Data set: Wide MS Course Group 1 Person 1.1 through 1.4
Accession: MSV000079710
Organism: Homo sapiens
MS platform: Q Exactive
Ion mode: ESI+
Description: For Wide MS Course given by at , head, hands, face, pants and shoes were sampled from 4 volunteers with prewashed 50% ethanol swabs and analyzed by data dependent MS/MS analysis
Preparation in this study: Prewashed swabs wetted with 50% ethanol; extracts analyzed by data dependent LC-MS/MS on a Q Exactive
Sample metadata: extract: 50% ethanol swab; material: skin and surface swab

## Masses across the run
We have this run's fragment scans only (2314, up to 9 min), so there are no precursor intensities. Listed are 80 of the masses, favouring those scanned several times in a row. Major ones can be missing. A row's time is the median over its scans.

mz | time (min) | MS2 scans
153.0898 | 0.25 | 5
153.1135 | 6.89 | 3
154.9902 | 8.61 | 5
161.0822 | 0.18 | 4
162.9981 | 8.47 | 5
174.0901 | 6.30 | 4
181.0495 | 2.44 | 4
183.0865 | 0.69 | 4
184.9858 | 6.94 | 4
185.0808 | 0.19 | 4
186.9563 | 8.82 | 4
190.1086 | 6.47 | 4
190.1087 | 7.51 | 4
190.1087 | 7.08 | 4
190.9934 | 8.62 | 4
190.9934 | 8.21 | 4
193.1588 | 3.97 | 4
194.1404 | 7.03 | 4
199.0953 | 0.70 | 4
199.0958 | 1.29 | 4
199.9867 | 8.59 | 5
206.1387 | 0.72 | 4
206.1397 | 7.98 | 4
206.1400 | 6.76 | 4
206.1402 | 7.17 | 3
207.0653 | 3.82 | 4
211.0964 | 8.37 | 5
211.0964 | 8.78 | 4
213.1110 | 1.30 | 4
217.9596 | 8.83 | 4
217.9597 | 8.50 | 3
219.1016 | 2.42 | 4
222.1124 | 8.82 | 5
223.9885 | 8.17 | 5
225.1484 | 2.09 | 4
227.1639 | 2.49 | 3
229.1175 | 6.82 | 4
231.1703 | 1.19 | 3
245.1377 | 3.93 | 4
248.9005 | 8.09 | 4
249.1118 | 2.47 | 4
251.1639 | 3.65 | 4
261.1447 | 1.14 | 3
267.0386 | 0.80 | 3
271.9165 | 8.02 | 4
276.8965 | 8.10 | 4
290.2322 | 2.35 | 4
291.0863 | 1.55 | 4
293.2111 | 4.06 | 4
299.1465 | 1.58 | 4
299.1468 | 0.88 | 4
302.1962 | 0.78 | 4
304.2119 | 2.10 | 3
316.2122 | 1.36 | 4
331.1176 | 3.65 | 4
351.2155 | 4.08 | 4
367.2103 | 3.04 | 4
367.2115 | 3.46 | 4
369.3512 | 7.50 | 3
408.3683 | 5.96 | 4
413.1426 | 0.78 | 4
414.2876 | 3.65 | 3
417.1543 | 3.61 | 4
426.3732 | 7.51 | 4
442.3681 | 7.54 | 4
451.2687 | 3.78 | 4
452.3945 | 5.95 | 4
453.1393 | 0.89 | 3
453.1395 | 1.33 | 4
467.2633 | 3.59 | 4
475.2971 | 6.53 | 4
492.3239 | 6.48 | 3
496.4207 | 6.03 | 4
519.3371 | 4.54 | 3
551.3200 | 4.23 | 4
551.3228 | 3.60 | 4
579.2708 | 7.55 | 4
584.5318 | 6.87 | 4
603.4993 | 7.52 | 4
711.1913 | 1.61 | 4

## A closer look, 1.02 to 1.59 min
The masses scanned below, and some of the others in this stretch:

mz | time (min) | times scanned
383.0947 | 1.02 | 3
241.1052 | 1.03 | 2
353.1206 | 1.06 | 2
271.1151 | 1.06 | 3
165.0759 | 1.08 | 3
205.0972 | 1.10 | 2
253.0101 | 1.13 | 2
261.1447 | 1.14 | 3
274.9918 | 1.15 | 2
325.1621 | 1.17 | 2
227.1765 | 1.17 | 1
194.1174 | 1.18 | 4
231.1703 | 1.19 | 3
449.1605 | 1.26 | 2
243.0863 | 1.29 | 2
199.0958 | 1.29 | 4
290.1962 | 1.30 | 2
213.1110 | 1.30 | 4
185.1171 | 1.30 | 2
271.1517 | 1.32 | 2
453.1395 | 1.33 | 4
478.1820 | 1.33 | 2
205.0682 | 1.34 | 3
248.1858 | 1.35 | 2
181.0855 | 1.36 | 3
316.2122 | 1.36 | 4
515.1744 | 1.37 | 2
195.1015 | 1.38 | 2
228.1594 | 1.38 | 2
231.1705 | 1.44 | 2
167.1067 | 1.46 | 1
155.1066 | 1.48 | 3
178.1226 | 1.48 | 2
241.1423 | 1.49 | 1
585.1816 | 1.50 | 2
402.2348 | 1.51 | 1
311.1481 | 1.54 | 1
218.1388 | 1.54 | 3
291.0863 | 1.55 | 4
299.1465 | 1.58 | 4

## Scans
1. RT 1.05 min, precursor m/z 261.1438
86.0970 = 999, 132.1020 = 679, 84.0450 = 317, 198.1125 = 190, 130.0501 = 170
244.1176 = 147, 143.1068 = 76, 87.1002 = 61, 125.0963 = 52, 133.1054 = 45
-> Putatively gamma-Glutamylleucine (C11H20N2O5, [M+H]+): C(CC(C)C)(NC(=O)CCC(N)C(=O)O)C(=O)O Regioisomers cannot be ruled out by MS2.
Fragment ions: 84.0450 C4H6NO+ (C7H15NO4 lost) | 86.0970 C5H12N+ (C6H9NO5 lost) | 130.0501 C5H8NO3+ (C6H13NO2 lost) | 132.1020 C6H14NO2+ (C5H7NO3 lost) | 198.1125 C10H16NO3+ (CH5NO2 lost) | 244.1176 C11H18NO5+ (NH3 lost)

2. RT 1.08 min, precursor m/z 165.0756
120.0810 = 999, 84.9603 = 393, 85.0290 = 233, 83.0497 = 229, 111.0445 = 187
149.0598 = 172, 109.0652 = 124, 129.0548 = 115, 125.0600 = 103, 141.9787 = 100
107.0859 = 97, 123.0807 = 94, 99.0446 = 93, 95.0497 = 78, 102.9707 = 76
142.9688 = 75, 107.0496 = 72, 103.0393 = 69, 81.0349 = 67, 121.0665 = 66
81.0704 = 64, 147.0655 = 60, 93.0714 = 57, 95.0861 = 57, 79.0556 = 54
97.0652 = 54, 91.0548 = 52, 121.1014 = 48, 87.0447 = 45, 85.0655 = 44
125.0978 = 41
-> Losses from the precursor: 2 H2O to 129.0548, 3 H2O to 111.0445. Fragments with one fitting formula: 147.0655 C6H11O4+, 107.0859 C8H11+, 103.0393 C4H7O3+, 99.0446 C5H7O2+, 97.0652 C6H9O+, 95.0861 C7H11+, 91.0548 C7H7+, 81.0704 C6H9+.

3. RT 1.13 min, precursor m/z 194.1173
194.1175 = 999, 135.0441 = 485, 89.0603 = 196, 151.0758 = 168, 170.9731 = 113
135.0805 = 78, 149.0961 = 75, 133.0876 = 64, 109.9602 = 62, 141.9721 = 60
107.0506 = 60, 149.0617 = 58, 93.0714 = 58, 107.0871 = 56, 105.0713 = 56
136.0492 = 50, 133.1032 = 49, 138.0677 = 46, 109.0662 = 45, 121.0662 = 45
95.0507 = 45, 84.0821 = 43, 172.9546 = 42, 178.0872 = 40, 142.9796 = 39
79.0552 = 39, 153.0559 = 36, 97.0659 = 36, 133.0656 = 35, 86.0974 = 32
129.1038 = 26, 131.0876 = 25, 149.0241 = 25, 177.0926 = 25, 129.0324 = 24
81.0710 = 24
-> Ion formula C11H16NO2+; adduct and structure open. (p = 1.00).
Fragment ions: 79.0552 C6H7+ (C5H9NO2 lost) | 81.0710 C6H9+ (C5H7NO2 lost) | 86.0974 C5H12N+ (C6H4O2 lost) | 97.0659 C6H9O+ (C5H7NO lost) | 133.0656 C9H9O+ (C2H7NO lost) | 135.0441 C8H7O2+ (C3H9N lost) | 135.0805 C9H11O+ (C2H5NO lost) | 149.0961 C10H13O+ (CH3NO lost) | 151.0758 C9H11O2+ (C2H5N lost) | 178.0872 C10H12NO2+ (CH4 lost) | 194.1175 precursor

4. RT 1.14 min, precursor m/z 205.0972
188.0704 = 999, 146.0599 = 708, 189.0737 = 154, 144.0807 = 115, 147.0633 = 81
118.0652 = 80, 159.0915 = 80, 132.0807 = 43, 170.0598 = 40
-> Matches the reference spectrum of Tryptophan. Formula C11H12N2O2, ion [M+H]+, structure NC(Cc1c[nH]c2ccccc12)C(=O)O. Could also be O=C(O)CNCc1c[nH]c2ccccc12. Belongs to Organoheterocyclic compounds / Indoles and derivatives.
Fragment ions: 118.0652 C8H8N+ (C3H5NO2 lost) | 132.0807 C9H10N+ (C2H3NO2 lost) | 144.0807 C10H10N+ (CH3NO2 lost) | 146.0599 C9H8NO+ (C2H5NO lost) | 159.0915 C10H11N2+ (CH2O2 lost) | 170.0598 C11H8NO+ (H2O + NH3 lost) | 188.0704 C11H10NO2+ (NH3 lost)

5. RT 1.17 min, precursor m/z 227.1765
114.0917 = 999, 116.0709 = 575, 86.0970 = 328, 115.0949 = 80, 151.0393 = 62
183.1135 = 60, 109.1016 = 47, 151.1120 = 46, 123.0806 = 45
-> Ion formula C12H23N2O2+; adduct and structure open. (p = 0.92). Likely class: Carboxylic acids and derivatives.
Fragment ions: 86.0970 C5H12N+ (C7H11NO2 lost) | 109.1016 C8H13+ (C4H10N2O2 lost) | 114.0917 C6H12NO+ (C6H11NO lost) | 116.0709 C5H10NO2+ (C7H13N lost) | 123.0806 C8H11O+ (C4H12N2O lost) | 151.1120 C10H15O+ (C2H8N2O lost) | 183.1135 C9H15N2O2+ (C3H8 lost)

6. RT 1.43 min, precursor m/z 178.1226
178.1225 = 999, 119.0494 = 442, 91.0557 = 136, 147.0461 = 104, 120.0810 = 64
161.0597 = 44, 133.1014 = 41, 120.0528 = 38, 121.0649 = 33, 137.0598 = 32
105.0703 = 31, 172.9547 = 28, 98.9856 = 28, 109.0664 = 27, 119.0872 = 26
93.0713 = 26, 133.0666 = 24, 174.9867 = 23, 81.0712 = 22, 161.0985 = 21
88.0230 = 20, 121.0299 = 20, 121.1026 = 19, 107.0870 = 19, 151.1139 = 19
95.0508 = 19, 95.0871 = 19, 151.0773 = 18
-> Ion formula C11H16NO+; adduct and structure open. (p = 1.00).
Fragment ions: 105.0703 C8H9+ (C3H7NO lost) | 119.0494 C8H7O+ (C3H9N lost) | 120.0810 C8H10N+ (C3H6O lost) | 121.0649 C8H9O+ (C3H7N lost) | 133.1014 C10H13+ (CH3NO lost) | 178.1225 precursor
Possible structures for C11H16NO [M]+ (probability): trimethyl(phenacyl)azanium, C[N+](C)(C)CC(=O)c1ccccc1 15% | [(E)-2-(4-hydroxyphenyl)ethenyl]-trimethylazanium, C[N+](C)(C)C=Cc1ccc(O)cc1 5% | trimethyl-(4-methylbenzoyl)azanium, Cc1ccc(C(=O)[N+](C)(C)C)cc1 3% | not listed 77%

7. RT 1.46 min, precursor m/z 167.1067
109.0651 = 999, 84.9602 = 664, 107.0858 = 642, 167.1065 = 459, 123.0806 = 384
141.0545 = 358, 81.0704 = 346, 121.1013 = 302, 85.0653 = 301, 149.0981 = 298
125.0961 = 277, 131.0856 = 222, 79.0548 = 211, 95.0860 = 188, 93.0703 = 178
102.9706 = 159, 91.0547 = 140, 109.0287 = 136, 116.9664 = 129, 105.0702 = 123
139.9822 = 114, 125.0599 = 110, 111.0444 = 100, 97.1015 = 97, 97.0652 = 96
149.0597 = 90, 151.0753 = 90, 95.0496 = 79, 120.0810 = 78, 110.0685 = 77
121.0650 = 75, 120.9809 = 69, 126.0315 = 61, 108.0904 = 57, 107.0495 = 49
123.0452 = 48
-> Ion C10H15O2+, likely [M+H]+ of C10H14O2; structure open. (p = 0.91).
Fragment ions: 79.0548 C6H7+ (C4H8O2 lost) | 81.0704 C6H9+ (C4H6O2 lost) | 85.0653 C5H9O+ (C5H6O lost) | 91.0547 C7H7+ (C3H8O2 lost) | 93.0703 C7H9+ (C3H6O2 lost) | 95.0496 C6H7O+ (C4H8O lost) | 95.0860 C7H11+ (C3H4O2 lost) | 97.0652 C6H9O+ (C4H6O lost) | 97.1015 C7H13+ (C3H2O2 lost) | 105.0702 C8H9+ (C2H6O2 lost) | 107.0495 C7H7O+ (C3H8O lost) | 107.0858 C8H11+ (C2H4O2 lost) | 109.0287 C6H5O2+ (C4H10 lost) | 109.0651 C7H9O+ (C3H6O lost) | 111.0444 C6H7O2+ (C4H8 lost) | 121.0650 C8H9O+ (C2H6O lost) | 121.1013 C9H13+ (CH2O2 lost) | 123.0452 C7H7O2+ (C3H8 lost) | 123.0806 C8H11O+ (C2H4O lost) | 125.0599 C7H9O2+ (C3H6 lost) | 125.0961 C8H13O+ (C2H2O lost) | 131.0856 C10H11+ (2 H2O lost) | 151.0753 C9H11O2+ (CH4 lost) | 167.1065 precursor

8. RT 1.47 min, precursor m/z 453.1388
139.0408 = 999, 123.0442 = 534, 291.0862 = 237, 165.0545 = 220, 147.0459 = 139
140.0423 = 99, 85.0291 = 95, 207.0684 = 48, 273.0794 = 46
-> Ion formula probably C21H25O11+. The call may need more than this one scan. Some main peaks are unassigned, so the spectrum may be mixed.

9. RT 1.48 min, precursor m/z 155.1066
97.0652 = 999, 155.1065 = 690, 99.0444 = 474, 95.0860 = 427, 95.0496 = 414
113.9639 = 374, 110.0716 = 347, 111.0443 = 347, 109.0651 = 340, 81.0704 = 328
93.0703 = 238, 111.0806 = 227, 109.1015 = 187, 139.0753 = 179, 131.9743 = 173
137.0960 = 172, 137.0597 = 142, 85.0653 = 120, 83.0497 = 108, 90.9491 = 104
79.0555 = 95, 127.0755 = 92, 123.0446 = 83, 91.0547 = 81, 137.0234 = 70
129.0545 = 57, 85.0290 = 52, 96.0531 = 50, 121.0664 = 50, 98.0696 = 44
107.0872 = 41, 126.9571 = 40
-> Ion formula C9H15O2+; adduct and structure open. (p = 1.00).
Fragment ions: 81.0704 C6H9+ (C3H6O2 lost) | 83.0497 C5H7O+ (C4H8O lost) | 85.0290 C4H5O2+ (C5H10 lost) | 85.0653 C5H9O+ (C4H6O lost) | 91.0547 C7H7+ | 93.0703 C7H9+ (C2H6O2 lost) | 95.0496 C6H7O+ (C3H8O lost) | 95.0860 C7H11+ (C2H4O2 lost) | 97.0652 C6H9O+ (C3H6O lost) | 99.0444 C5H7O2+ (C4H8 lost) | 109.0651 C7H9O+ (C2H6O lost) | 109.1015 C8H13+ (CH2O2 lost) | 111.0443 C6H7O2+ (C3H8 lost) | 111.0806 C7H11O+ (C2H4O lost) | 127.0755 C7H11O2+ (C2H4 lost) | 137.0960 C9H13O+ (H2O lost) | 139.0753 C8H11O2+ (CH4 lost) | 155.1065 precursor

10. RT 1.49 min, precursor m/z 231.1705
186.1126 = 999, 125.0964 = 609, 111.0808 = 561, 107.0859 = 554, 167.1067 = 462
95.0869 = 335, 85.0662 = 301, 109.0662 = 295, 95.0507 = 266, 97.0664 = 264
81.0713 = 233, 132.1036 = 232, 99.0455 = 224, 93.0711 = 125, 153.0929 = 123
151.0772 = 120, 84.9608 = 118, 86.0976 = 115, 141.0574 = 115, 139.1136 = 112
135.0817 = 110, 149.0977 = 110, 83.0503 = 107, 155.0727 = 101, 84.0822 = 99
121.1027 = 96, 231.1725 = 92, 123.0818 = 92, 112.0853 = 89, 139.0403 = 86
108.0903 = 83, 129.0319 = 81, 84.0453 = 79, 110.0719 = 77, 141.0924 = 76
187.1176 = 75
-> Ion formula C11H23N2O3+; adduct and structure open. A better scan would help confirm this.

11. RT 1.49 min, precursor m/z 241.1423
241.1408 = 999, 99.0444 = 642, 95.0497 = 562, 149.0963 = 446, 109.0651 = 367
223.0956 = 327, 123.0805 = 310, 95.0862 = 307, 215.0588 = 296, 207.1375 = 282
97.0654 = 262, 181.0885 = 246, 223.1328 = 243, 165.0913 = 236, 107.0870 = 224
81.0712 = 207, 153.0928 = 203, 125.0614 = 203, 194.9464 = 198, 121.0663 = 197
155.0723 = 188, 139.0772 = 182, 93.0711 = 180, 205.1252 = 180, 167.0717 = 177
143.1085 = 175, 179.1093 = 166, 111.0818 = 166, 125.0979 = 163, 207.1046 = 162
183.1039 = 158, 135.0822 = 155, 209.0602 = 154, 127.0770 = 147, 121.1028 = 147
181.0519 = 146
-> Candidate ion formulas, none certain: C13H21O4+, score 0.75. The first would be C13H20O4 as [M+H]+. Under C13H21O4+: peaks explained: 223.1328 C13H19O3+, 165.0913 C10H13O2+, 149.0963 C10H13O+, 123.0805 C8H11O+, 109.0651 C7H9O+, 99.0444 C5H7O2+, 97.0654 C6H9O+, 95.0862 C7H11+, 95.0497 C6H7O+. Losses from the precursor: H2O to 223.1328.

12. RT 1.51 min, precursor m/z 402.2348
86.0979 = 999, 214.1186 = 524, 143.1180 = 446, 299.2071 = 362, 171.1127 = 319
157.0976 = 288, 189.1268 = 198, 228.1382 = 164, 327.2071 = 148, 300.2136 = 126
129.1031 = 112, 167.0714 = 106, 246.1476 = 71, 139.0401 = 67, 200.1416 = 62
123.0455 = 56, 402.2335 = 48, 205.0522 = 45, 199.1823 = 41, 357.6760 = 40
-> Ion C17H32N5O6+, likely [M+H]+ of C17H31N5O6; structure open. (p = 0.95). Likely class: Polypeptides.
Fragment ions: 129.1031 C6H13N2O+ | 139.0401 C7H7O3+ | 143.1180 C7H15N2O+ | 157.0976 C7H13N2O2+ | 167.0714 C9H11O3+ | 171.1127 C8H15N2O2+ | 189.1268 C13H17O+ | 214.1186 C9H16N3O3+ (C8H16N2O3 lost) | 228.1382 C15H18NO+ | 299.2071 C14H27N4O3+ (C3H5NO3 lost) | 402.2335 precursor

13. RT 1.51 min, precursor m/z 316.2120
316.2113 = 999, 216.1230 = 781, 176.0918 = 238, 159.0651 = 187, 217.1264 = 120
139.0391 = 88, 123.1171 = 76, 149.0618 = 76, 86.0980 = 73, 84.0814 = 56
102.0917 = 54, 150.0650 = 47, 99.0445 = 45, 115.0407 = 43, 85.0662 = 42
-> Ion C16H30NO5+, likely [M+H]+ of C16H29NO5; structure open. (p = 0.71).
Fragment ions: 84.0814 C5H10N+ | 99.0445 C5H7O2+ | 102.0917 C5H12NO+ | 123.1171 C9H15+ (C7H15NO5 lost) | 139.0391 C7H7O3+ | 159.0651 C7H11O4+ (C9H19NO lost) | 176.0918 C7H14NO4+ (C9H16O lost) | 216.1230 C10H18NO4+ (C6H12O lost) | 316.2113 precursor
Possible structures for C16H29NO5 [M+H]+ (probability): COC(=O)CCC(=O)OCCN1C(C)(C)CC(O)CC1(C)C 42% | not listed 58%

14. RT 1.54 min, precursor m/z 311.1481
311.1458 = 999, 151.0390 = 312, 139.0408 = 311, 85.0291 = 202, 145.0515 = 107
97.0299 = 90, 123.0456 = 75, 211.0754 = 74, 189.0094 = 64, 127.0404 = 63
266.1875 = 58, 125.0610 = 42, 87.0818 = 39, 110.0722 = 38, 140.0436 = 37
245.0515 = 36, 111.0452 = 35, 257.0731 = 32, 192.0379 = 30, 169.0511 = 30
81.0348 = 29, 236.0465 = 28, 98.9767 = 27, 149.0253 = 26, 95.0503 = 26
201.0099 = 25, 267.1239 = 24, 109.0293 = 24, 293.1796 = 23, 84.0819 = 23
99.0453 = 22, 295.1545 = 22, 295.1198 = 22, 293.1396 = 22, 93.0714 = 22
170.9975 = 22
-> Fragments with one fitting formula: 85.0291 C4H5O2+.

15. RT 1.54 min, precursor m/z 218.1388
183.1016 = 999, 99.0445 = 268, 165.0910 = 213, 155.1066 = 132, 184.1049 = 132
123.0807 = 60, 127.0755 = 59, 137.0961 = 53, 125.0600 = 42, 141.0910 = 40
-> Ion C10H20NO4+, likely [M+NH4]+ of C10H16O4; structure open. (p = 0.99).
Fragment ions: 99.0445 C5H7O2+ (C5H13NO2 lost) | 123.0807 C8H11O+ | 125.0600 C7H9O2+ | 127.0755 C7H11O2+ (C3H9NO2 lost) | 137.0961 C9H13O+ | 141.0910 C8H13O2+ (C2H7NO2 lost) | 155.1066 C9H15O2+ (CH5NO2 lost) | 165.0910 C10H13O2+ (2 H2O + NH3 lost) | 183.1016 C10H15O3+ (H2O + NH3 lost)
Possible structures for C10H16O4 [M+NH4]+ (probability): 6,9-dioxo-decanoic acid, CC(=O)CCC(=O)CCCCC(=O)O 18% | not listed 82%

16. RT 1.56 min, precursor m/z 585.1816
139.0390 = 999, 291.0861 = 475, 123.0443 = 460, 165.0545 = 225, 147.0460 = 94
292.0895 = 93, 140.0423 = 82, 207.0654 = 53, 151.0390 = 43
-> Ion formula C26H33O15+; adduct and structure open. (p = 1.00). Likely class: Flavonoids.
Fragment ions: 123.0443 C7H7O2+ | 139.0390 C7H7O3+ | 151.0390 C8H7O3+ | 165.0545 C9H9O3+ | 207.0654 C11H11O4+ | 291.0861 C15H15O6+

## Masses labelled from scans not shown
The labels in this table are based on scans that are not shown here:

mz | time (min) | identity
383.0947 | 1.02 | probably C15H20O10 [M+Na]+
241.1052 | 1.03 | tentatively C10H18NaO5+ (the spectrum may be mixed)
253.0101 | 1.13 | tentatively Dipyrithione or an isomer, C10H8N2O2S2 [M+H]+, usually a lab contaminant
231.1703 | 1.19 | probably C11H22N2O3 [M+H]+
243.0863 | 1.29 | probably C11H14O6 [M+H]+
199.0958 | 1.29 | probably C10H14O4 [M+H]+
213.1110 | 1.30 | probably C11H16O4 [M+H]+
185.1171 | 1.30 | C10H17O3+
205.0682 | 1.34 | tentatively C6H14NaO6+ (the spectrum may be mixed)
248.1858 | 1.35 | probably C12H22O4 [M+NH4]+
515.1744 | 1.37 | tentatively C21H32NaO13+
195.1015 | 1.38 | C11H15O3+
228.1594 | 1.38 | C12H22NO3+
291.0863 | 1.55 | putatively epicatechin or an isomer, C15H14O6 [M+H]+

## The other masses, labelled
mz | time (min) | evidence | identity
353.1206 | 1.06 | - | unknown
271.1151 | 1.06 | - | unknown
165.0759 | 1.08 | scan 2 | unknown
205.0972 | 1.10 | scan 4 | putatively Tryptophan or an isomer, C11H12N2O2 [M+H]+
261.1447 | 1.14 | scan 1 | putatively gamma-Glutamylleucine or an isomer, C11H20N2O5 [M+H]+
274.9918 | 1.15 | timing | probably [M+Na]+ of the molecule that gives 253.0101 (tentatively Dipyrithione or an isomer), usually a lab contaminant
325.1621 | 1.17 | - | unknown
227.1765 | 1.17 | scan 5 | C12H23N2O2+
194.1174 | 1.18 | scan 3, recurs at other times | C11H16NO2+ (perhaps background, or a peak's tail)
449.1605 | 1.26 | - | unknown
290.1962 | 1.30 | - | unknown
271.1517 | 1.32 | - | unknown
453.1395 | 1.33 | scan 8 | tentatively C21H25O11+ (the spectrum may be mixed)
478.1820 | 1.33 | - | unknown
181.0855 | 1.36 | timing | probably [M+H-H2O]+ of the molecule that gives 199.0958 (C10H14O4)
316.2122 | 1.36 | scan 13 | probably C16H29NO5 [M+H]+
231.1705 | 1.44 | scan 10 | probably C11H23N2O3+
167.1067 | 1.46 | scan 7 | probably C10H14O2 [M+H]+
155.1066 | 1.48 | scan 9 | C9H15O2+
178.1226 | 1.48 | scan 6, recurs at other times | C11H16NO+ (perhaps background, or a peak's tail)
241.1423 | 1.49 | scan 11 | unknown
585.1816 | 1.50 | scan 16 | C26H33O15+
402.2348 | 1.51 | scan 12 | probably C17H31N5O6 [M+H]+
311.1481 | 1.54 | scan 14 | unknown
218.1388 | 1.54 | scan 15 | probably C10H16O4 [M+NH4]+
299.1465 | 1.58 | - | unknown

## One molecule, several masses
- At 1.13 min, 2 masses probably come from one molecule, tentatively Dipyrithione or an isomer (C10H8N2O2S2), usually a lab contaminant: 253.0101 [M+H]+ and 274.9918 [M+Na]+.
- At 1.29 min, 2 masses probably come from one molecule, C10H14O4: 199.0958 [M+H]+ and 181.0855 [M+H-H2O]+.